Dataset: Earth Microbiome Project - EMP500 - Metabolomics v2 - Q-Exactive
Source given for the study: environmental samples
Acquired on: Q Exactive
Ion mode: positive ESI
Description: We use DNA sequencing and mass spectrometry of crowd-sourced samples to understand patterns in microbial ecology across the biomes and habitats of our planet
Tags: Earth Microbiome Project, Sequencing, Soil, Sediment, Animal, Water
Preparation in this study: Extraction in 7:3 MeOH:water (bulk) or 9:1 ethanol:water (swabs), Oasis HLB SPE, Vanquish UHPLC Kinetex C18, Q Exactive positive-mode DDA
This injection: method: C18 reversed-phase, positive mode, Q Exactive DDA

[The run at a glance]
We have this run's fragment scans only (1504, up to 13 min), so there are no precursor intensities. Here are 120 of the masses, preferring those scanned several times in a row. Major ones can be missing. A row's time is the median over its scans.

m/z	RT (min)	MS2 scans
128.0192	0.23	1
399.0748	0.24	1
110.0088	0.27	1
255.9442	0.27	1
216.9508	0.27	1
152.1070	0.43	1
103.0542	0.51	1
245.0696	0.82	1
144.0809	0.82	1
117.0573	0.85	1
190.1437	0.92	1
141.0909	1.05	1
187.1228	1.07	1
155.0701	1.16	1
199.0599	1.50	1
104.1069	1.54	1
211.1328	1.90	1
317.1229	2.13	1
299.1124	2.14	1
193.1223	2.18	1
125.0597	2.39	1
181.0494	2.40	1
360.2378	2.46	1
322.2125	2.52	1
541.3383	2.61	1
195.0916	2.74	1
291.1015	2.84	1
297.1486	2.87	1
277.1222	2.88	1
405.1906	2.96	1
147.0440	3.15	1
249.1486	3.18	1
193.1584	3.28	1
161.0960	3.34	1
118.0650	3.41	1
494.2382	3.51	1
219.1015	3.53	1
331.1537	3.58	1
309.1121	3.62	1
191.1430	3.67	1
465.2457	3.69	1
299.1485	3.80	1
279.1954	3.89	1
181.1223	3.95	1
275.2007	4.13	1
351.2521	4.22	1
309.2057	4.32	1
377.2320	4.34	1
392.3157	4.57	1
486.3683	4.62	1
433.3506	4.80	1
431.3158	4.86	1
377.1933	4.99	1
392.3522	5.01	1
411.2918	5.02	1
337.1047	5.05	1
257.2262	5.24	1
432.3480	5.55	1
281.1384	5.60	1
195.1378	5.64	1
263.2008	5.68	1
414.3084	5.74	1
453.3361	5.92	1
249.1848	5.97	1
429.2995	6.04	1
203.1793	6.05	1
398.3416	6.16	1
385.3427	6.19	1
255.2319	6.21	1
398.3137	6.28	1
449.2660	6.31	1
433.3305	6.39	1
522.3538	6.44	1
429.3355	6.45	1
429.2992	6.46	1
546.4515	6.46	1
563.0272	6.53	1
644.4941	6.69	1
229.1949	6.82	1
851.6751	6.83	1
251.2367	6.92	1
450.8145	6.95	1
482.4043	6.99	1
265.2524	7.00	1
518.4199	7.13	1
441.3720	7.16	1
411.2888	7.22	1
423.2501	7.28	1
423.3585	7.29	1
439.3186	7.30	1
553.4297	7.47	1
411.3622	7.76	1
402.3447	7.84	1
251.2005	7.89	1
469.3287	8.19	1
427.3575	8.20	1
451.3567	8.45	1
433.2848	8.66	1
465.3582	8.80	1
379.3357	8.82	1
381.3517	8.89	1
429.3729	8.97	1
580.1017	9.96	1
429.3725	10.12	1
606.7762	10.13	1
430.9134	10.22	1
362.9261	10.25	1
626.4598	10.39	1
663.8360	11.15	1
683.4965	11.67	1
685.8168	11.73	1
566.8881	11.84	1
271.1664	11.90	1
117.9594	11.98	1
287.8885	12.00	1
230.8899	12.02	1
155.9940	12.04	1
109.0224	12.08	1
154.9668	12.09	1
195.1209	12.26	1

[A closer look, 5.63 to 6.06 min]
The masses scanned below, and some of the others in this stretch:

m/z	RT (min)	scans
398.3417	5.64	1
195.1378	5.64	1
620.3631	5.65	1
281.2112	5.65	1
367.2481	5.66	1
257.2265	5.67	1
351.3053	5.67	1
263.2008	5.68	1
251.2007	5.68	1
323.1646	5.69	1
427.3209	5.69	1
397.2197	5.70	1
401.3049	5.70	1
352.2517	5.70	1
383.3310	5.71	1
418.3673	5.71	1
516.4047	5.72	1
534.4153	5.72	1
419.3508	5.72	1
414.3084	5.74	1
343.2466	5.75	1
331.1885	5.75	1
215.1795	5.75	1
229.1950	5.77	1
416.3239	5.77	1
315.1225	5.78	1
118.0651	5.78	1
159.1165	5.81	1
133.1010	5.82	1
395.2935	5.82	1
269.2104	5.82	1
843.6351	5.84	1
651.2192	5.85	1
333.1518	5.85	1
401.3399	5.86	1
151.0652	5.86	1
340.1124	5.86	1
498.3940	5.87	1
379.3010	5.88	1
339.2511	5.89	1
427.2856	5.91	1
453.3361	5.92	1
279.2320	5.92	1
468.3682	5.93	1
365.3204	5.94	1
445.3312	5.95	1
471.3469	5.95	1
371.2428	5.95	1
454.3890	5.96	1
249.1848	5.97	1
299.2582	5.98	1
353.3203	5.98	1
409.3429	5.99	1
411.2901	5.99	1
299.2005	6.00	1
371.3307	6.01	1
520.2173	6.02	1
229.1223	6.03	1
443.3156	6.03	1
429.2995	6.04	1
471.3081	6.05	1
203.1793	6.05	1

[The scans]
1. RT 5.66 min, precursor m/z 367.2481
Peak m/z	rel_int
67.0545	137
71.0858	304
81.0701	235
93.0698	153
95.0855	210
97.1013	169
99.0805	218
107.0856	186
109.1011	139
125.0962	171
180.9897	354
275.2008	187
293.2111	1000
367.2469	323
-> Best ion formula, uncertain: C21H35O5+. Confidence 0.54.
Peak formulas, by exact mass:
67.0545 C5H7+
71.0858 C5H11+
81.0701 C6H9+
93.0698 C7H9+
95.0855 C7H11+
97.1013 C7H13+
99.0805 C6H11O+
107.0856 C8H11+
109.1011 C8H13+
125.0962 C8H13O+
275.2008 C18H27O2+
293.2111 C18H29O3+
367.2469 C21H35O5+ (precursor)

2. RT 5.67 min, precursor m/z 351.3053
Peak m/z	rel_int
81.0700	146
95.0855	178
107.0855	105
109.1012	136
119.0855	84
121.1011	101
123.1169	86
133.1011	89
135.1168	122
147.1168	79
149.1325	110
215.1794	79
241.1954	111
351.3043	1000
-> Best ion formula, uncertain: C26H39+. Confidence 0.74.
Peak formulas, by exact mass:
81.0700 C6H9+
95.0855 C7H11+
107.0855 C8H11+
109.1012 C8H13+
119.0855 C9H11+
123.1169 C9H15+
135.1168 C10H15+
147.1168 C11H15+
149.1325 C11H17+
215.1794 C16H23+
241.1954 C18H25+
351.3043 C26H39+ (precursor)

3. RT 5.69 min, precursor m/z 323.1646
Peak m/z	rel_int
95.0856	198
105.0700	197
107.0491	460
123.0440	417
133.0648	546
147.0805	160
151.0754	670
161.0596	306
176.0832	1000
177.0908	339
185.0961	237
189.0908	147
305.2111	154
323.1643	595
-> Candidate ion formulas, none certain: C21H23O3+, score 0.84. If C21H23O3+: assigned product ions: 189.0908 C12H13O2+, 185.0961 C13H13O+, 177.0908 C11H13O2+, 161.0596 C10H9O2+, 151.0754 C9H11O2+, 147.0805 C10H11O+, 133.0648 C9H9O+, 123.0440 C7H7O2+, 107.0491 C7H7O+, 105.0700 C8H9+, 95.0856 C7H11+.

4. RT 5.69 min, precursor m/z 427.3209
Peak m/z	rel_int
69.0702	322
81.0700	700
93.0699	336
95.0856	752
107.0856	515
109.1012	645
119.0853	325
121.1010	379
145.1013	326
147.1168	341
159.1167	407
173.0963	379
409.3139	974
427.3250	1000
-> Low-mass fragments fit 159.1167 C12H15+, 147.1168 C11H15+, 145.1013 C11H13+, 119.0853 C9H11+, 109.1012 C8H13+, 107.0856 C8H11+, 95.0856 C7H11+, 93.0699 C7H9+, 81.0700 C6H9+, 69.0702 C5H9+.

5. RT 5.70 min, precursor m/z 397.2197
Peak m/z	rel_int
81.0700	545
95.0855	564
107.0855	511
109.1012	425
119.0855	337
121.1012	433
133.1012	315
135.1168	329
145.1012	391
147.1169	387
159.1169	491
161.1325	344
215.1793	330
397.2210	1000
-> Low-mass fragments fit 161.1325 C12H17+, 159.1169 C12H15+, 147.1169 C11H15+, 145.1012 C11H13+, 135.1168 C10H15+, 119.0855 C9H11+, 109.1012 C8H13+, 107.0855 C8H11+, 95.0855 C7H11+, 81.0700 C6H9+. Candidate ion formulas, none certain: C25H33O2S+, score 0.37; C19H34NaO7+, score 0.12.

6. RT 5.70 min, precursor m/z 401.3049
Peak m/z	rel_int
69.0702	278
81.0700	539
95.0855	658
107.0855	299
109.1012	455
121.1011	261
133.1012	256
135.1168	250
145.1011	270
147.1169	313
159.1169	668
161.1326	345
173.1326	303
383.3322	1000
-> The ion is C26H41O3+. Confidence 1.00. Class: Steroids and steroid derivatives.
Ranked candidates:
Inecalcitol, CC(CC#CC(C)(C)O)C1CCC2C(=CC=C3CC(O)CC(O)C3)CCCC21C as [M+H]+, p=11%
Dihomoavicholic acid, CC(CCCCC(=O)O)C1C(O)CC2C3C(O)CC4CC(O)CCC4(C)C3CCC21C as [M+H-2H2O]+, p=6%
CC(CCCCC(=O)O)C1CCC2C3C(O)C(O)C4CC(O)CCC4(C)C3CCC12C as [M+H-2H2O]+, p=5%
something else, p=78%
Peak formulas, by exact mass:
69.0702 C5H9+
81.0700 C6H9+
95.0855 C7H11+
107.0855 C8H11+
109.1012 C8H13+
135.1168 C10H15+
145.1011 C11H13+
147.1169 C11H15+
159.1169 C12H15+
161.1326 C12H17+
173.1326 C13H17+

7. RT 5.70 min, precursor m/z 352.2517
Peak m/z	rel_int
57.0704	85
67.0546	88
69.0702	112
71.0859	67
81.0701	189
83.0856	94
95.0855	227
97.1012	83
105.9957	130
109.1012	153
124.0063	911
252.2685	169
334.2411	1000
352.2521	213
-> Likely formula C17H37NO4S ([M+H]+, ion C17H38NO4S+). Confidence 0.98. Class: Organic sulfonic acids and derivatives.
Peak formulas, by exact mass:
57.0704 C4H9+
67.0546 C5H7+
69.0702 C5H9+
71.0859 C5H11+
81.0701 C6H9+
83.0856 C6H11+
95.0855 C7H11+
97.1012 C7H13+
105.9957 C2H4NO2S+
109.1012 C8H13+
124.0063 C2H6NO3S+
252.2685 C17H34N+
334.2411 C17H36NO3S+
352.2521 C17H38NO4S+ (precursor)

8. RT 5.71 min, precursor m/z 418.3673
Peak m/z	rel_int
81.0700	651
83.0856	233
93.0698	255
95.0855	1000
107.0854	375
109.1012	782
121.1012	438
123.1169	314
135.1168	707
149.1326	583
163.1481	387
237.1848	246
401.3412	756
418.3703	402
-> The ion is C27H48NO2+. Confidence 1.00. Class: Steroids and steroid derivatives.
Peak formulas, by exact mass:
81.0700 C6H9+
83.0856 C6H11+
93.0698 C7H9+
95.0855 C7H11+
107.0854 C8H11+
109.1012 C8H13+
123.1169 C9H15+
135.1168 C10H15+
149.1326 C11H17+
163.1481 C12H19+
237.1848 C15H25O2+
401.3412 C27H45O2+
418.3703 C27H48NO2+ (precursor)

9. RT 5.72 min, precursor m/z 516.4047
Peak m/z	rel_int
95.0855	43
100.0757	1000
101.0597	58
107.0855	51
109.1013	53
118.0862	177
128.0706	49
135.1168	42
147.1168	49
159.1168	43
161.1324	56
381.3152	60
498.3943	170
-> The ion is C32H54NO4+. Confidence 0.99. Class: Steroids and steroid derivatives.
Peak formulas, by exact mass:
95.0855 C7H11+
100.0757 C5H10NO+
101.0597 C5H9O2+
107.0855 C8H11+
109.1013 C8H13+
118.0862 C5H12NO2+
128.0706 C6H10NO2+
135.1168 C10H15+
147.1168 C11H15+
159.1168 C12H15+
161.1324 C12H17+
381.3152 C27H41O+
498.3943 C32H52NO3+

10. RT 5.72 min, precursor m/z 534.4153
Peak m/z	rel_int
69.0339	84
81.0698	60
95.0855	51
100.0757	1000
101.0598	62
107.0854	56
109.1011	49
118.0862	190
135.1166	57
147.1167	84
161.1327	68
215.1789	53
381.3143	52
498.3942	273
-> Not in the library, but it fragments like a known compound (CC(CCC(=O)NCCCCC(=O)O)C1CCC2C3C(O)CC4CC(O)CCC4(C)C3CCC12C) offset by +42.0470 = +C3H6. Formula C32H55NO5, [M+H]+. The scaffold is a hypothesis.
Peak formulas, by exact mass:
81.0698 C6H9+
95.0855 C7H11+
100.0757 C5H10NO+
101.0598 C5H9O2+
107.0854 C8H11+
109.1011 C8H13+
118.0862 C5H12NO2+
135.1166 C10H15+
147.1167 C11H15+
161.1327 C12H17+
215.1789 C16H23+

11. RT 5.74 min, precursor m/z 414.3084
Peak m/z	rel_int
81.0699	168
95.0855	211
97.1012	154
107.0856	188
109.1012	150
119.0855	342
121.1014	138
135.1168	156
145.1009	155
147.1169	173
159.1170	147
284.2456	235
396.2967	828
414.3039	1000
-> The ion is C27H41O3+. What was isolated is the M+1 isotope of that ion. Confidence 0.98.

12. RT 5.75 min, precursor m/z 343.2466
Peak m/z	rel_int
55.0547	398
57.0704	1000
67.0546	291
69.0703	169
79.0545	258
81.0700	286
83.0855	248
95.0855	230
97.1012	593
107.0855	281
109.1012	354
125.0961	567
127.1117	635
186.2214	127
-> The ion is C19H35O5+. Confidence 1.00.
Peak formulas, by exact mass:
55.0547 C4H7+
57.0704 C4H9+
67.0546 C5H7+
69.0703 C5H9+
79.0545 C6H7+
81.0700 C6H9+
83.0855 C6H11+
95.0855 C7H11+
97.1012 C7H13+
107.0855 C8H11+
109.1012 C8H13+
125.0961 C8H13O+
127.1117 C8H15O+

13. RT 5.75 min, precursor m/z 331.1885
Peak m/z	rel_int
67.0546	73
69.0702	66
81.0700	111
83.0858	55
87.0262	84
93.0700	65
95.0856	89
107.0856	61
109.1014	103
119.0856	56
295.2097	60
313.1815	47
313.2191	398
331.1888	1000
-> The ion is C20H27O4+. Confidence 0.99.
Peak formulas, by exact mass:
67.0546 C5H7+
69.0702 C5H9+
81.0700 C6H9+
83.0858 C6H11+
93.0700 C7H9+
95.0856 C7H11+
107.0856 C8H11+
109.1014 C8H13+
119.0856 C9H11+
331.1888 C20H27O4+ (precursor)

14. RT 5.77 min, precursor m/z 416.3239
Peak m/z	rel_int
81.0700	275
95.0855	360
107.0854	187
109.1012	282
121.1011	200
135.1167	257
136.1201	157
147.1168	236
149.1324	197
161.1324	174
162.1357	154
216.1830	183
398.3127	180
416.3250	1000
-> Likely formula C27H42O3 ([M+H]+, ion C27H43O3+). What was isolated is the M+1 isotope of that ion. Confidence 0.76.

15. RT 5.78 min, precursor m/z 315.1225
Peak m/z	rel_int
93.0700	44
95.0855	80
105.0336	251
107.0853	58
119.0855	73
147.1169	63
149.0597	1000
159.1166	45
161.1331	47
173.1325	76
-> [M+H]+ of C18H18O5, probably Diethylene glycol dibenzoate, O=C(OCCOCCOC(=O)c1ccccc1)c1ccccc1. Confidence 0.82.
Ranked candidates for C18H18O5 [M+H]+:
Diethylene glycol dibenzoate, O=C(OCCOCCOC(=O)c1ccccc1)c1ccccc1, p=82%
something else, p=18%
Peak formulas, by exact mass:
93.0700 C7H9+
95.0855 C7H11+
105.0336 C7H5O+ benzoyl
107.0853 C8H11+
119.0855 C9H11+
147.1169 C11H15+
149.0597 C9H9O2+
159.1166 C12H15+

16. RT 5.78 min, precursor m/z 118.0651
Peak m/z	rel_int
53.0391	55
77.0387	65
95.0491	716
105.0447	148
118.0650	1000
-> Best ion formula, uncertain: C8H8N+.

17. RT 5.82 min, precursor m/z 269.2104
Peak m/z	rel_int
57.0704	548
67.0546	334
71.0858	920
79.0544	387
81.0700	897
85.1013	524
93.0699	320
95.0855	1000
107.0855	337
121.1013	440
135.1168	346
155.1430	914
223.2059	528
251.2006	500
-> Level 3: related to the [M+H-H2O]+ ion of 8-hydroxy-8-(3-octyloxiran-2-yl)octanoic acid, CCCCCCCCC1OC1C(O)CCCCCCC(=O)O, with -C2H4 (-28.0313 Da). Ion formula C16H29O3+. The formula is firmer than the structure.
Peak formulas, by exact mass:
57.0704 C4H9+
67.0546 C5H7+
71.0858 C5H11+
79.0544 C6H7+
81.0700 C6H9+
85.1013 C6H13+
93.0699 C7H9+
95.0855 C7H11+
107.0855 C8H11+
135.1168 C10H15+
155.1430 C10H19O+
223.2059 C15H27O+
251.2006 C16H27O2+

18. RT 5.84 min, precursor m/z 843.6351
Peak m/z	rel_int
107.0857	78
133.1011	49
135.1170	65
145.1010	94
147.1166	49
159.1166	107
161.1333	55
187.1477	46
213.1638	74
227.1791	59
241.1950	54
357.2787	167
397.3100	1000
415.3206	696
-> Low-mass fragments fit 159.1166 C12H15+, 145.1010 C11H13+, 135.1170 C10H15+, 107.0857 C8H11+.

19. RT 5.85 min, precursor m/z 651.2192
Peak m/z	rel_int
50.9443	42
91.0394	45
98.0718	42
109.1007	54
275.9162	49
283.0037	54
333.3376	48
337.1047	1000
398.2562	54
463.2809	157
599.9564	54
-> Elutes with scan 15, and together they fit one molecule, C18H18O5, as [M+H]+ there and [2M+Na]+ here. The ion is then C36H36NaO10+.
Peak formulas, by exact mass:
91.0394 C3H7O3+
109.1007 C8H13+
337.1047 C18H18NaO5+

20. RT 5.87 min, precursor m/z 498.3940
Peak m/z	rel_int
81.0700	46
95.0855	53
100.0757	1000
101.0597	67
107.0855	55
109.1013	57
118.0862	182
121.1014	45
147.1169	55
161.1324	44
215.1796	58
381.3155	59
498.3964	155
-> The ion is C32H52NO3+. Confidence 0.97.
Peak formulas, by exact mass:
81.0700 C6H9+
95.0855 C7H11+
100.0757 C5H10NO+
101.0597 C5H9O2+
107.0855 C8H11+
109.1013 C8H13+
118.0862 C5H12NO2+
147.1169 C11H15+
161.1324 C12H17+
215.1796 C16H23+
381.3155 C27H41O+
498.3964 C32H52NO3+ (precursor)

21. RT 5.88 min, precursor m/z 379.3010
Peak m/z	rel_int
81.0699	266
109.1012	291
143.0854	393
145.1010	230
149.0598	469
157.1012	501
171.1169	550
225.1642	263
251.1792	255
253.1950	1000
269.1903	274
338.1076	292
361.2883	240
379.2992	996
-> The ion is C27H39O+. A better scan would help confirm this. Confidence 0.92.
Peak formulas, by exact mass:
81.0699 C6H9+
109.1012 C8H13+
143.0854 C11H11+
145.1010 C11H13+
157.1012 C12H13+
171.1169 C13H15+
225.1642 C17H21+
251.1792 C19H23+
253.1950 C19H25+
269.1903 C19H25O+
361.2883 C27H37+
379.2992 C27H39O+ (precursor)

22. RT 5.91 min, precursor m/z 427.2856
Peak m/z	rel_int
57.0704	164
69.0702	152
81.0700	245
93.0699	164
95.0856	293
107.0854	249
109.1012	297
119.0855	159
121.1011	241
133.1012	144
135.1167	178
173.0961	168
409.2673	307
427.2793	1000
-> Low-mass fragments fit 135.1167 C10H15+, 119.0855 C9H11+, 109.1012 C8H13+, 107.0854 C8H11+, 95.0856 C7H11+, 93.0699 C7H9+, 81.0700 C6H9+, 69.0702 C5H9+, 57.0704 C4H9+.

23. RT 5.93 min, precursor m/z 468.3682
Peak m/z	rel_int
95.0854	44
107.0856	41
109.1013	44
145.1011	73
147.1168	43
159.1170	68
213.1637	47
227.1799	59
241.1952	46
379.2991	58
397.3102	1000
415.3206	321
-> Neutral formula C27H46O5 ([M+NH4]+); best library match trihydroxycholestanoic acid, SMILES CC(CCCC(C)C1CCC2C3C(O)CC4CC(O)CCC4(C)C3CC(O)C12C)C(=O)O. Compound class: Lipids and lipid-like molecules / Steroids and steroid derivatives.
Peak formulas, by exact mass:
95.0854 C7H11+
107.0856 C8H11+
109.1013 C8H13+
145.1011 C11H13+
147.1168 C11H15+
159.1170 C12H15+
213.1637 C16H21+
227.1799 C17H23+
241.1952 C18H25+
379.2991 C27H39O+
397.3102 C27H41O2+
415.3206 C27H43O3+

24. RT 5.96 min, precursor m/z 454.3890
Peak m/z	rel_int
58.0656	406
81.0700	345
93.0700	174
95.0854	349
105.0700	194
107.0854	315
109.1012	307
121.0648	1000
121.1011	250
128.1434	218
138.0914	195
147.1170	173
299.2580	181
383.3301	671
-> Best ion formula, uncertain: C27H52NO4+. Confidence 0.80.
Peak formulas, by exact mass:
58.0656 C3H8N+
81.0700 C6H9+
93.0700 C7H9+
95.0854 C7H11+
105.0700 C8H9+
107.0854 C8H11+
109.1012 C8H13+
121.0648 C8H9O+
128.1434 C8H18N+
138.0914 C8H12NO+
147.1170 C11H15+
299.2580 C18H35O3+
383.3301 C27H43O+

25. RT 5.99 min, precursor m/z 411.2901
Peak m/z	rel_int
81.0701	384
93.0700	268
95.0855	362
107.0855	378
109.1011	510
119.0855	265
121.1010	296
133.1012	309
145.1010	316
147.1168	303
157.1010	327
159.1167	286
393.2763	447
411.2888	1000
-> Low-mass fragments fit 159.1167 C12H15+, 157.1010 C12H13+, 147.1168 C11H15+, 145.1010 C11H13+, 119.0855 C9H11+, 109.1011 C8H13+, 107.0855 C8H11+, 95.0855 C7H11+, 93.0700 C7H9+, 81.0701 C6H9+.

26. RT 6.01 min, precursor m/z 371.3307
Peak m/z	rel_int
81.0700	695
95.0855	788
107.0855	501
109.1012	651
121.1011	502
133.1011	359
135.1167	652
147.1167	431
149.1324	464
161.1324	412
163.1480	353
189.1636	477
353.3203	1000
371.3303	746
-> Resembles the [M+H-H2O]+ spectrum of 24(S)-hydroxycholesterol (CC(C)C(O)CCC(C)C1CCC2C3CC=C4CC(O)CCC4(C)C3CCC12C, m/z 385.3465); the precursor differs by -CH2. Ion formula C26H43O+.
Peak formulas, by exact mass:
81.0700 C6H9+
95.0855 C7H11+
107.0855 C8H11+
109.1012 C8H13+
135.1167 C10H15+
147.1167 C11H15+
149.1324 C11H17+
161.1324 C12H17+
163.1480 C12H19+
189.1636 C14H21+
353.3203 C26H41+
371.3303 C26H43O+ (precursor)

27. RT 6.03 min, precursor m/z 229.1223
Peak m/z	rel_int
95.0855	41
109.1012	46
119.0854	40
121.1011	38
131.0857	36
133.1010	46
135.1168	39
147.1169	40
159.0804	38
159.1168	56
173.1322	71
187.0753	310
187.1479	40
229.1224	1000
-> The ion is C15H17O2+. Confidence 0.99.
Peak formulas, by exact mass:
95.0855 C7H11+
109.1012 C8H13+
119.0854 C9H11+
131.0857 C10H11+
147.1169 C11H15+
159.0804 C11H11O+
159.1168 C12H15+
173.1322 C13H17+
187.0753 C12H11O2+
229.1224 C15H17O2+ (precursor)

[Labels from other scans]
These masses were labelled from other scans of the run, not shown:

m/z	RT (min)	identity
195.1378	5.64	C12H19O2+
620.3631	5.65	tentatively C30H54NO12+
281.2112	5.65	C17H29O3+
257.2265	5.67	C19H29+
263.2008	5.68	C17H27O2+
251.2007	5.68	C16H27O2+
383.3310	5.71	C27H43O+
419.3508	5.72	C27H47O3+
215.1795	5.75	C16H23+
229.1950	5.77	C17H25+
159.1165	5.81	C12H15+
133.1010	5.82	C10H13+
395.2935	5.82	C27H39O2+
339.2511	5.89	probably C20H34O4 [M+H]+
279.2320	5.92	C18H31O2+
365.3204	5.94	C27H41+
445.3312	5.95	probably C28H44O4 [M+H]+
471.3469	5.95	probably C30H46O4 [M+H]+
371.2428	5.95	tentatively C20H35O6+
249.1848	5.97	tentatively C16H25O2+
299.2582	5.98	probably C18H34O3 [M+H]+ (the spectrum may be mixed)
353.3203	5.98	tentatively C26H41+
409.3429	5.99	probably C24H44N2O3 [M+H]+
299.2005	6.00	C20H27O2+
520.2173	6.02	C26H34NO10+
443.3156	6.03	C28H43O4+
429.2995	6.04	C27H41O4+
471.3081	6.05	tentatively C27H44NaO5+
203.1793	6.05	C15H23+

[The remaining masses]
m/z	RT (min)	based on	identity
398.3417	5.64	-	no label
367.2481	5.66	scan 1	tentatively C21H35O5+
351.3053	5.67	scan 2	tentatively C26H39+
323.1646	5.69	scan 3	no label
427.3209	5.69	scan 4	no label
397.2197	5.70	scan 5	no label
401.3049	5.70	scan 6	C26H41O3+
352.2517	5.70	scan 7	probably C17H37NO4S [M+H]+
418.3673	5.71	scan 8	C27H48NO2+
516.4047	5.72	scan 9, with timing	probably [M+H-H2O]+ of the molecule that gives 534.4153 (C32H55NO5)
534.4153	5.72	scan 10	probably C32H55NO5 [M+H]+
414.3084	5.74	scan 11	perhaps an isotope peak of C27H41O3+
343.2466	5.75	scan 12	C19H35O5+
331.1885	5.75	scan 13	C20H27O4+
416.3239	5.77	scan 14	perhaps an isotope peak of C27H43O3+
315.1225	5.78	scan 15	likely Diethylene glycol dibenzoate, C18H18O5 [M+H]+, usually a lab contaminant
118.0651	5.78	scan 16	tentatively C8H8N+
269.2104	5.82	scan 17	C16H29O3+
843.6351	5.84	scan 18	no label
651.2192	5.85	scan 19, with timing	probably [2M+Na]+ of the molecule that gives 315.1225 (likely Diethylene glycol dibenzoate), usually a lab contaminant
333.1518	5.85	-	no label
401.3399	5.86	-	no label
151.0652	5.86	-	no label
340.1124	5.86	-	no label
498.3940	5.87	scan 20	C32H52NO3+
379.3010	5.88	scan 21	probably C27H39O+
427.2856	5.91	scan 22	no label
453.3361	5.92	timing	probably [M+H-H2O]+ of the molecule that gives 471.3469 (C30H46O4)
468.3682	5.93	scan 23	putatively trihydroxycholestanoic acid, C27H46O5 [M+NH4]+
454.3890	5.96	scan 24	tentatively C27H52NO4+
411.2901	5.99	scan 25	no label
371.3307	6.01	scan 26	C26H43O+
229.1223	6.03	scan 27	C15H17O2+

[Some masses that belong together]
- At 5.72 min, 2 masses probably come from one molecule, C32H55NO5: 534.4153 [M+H]+ and 516.4047 [M+H-H2O]+.
- At 5.78 min, 2 masses probably come from one molecule, likely Diethylene glycol dibenzoate (C18H18O5), usually a lab contaminant: 315.1225 [M+H]+ and 651.2192 [2M+Na]+.
- At 5.95 min, 2 masses probably come from one molecule, C30H46O4: 471.3469 [M+H]+ and 453.3361 [M+H-H2O]+.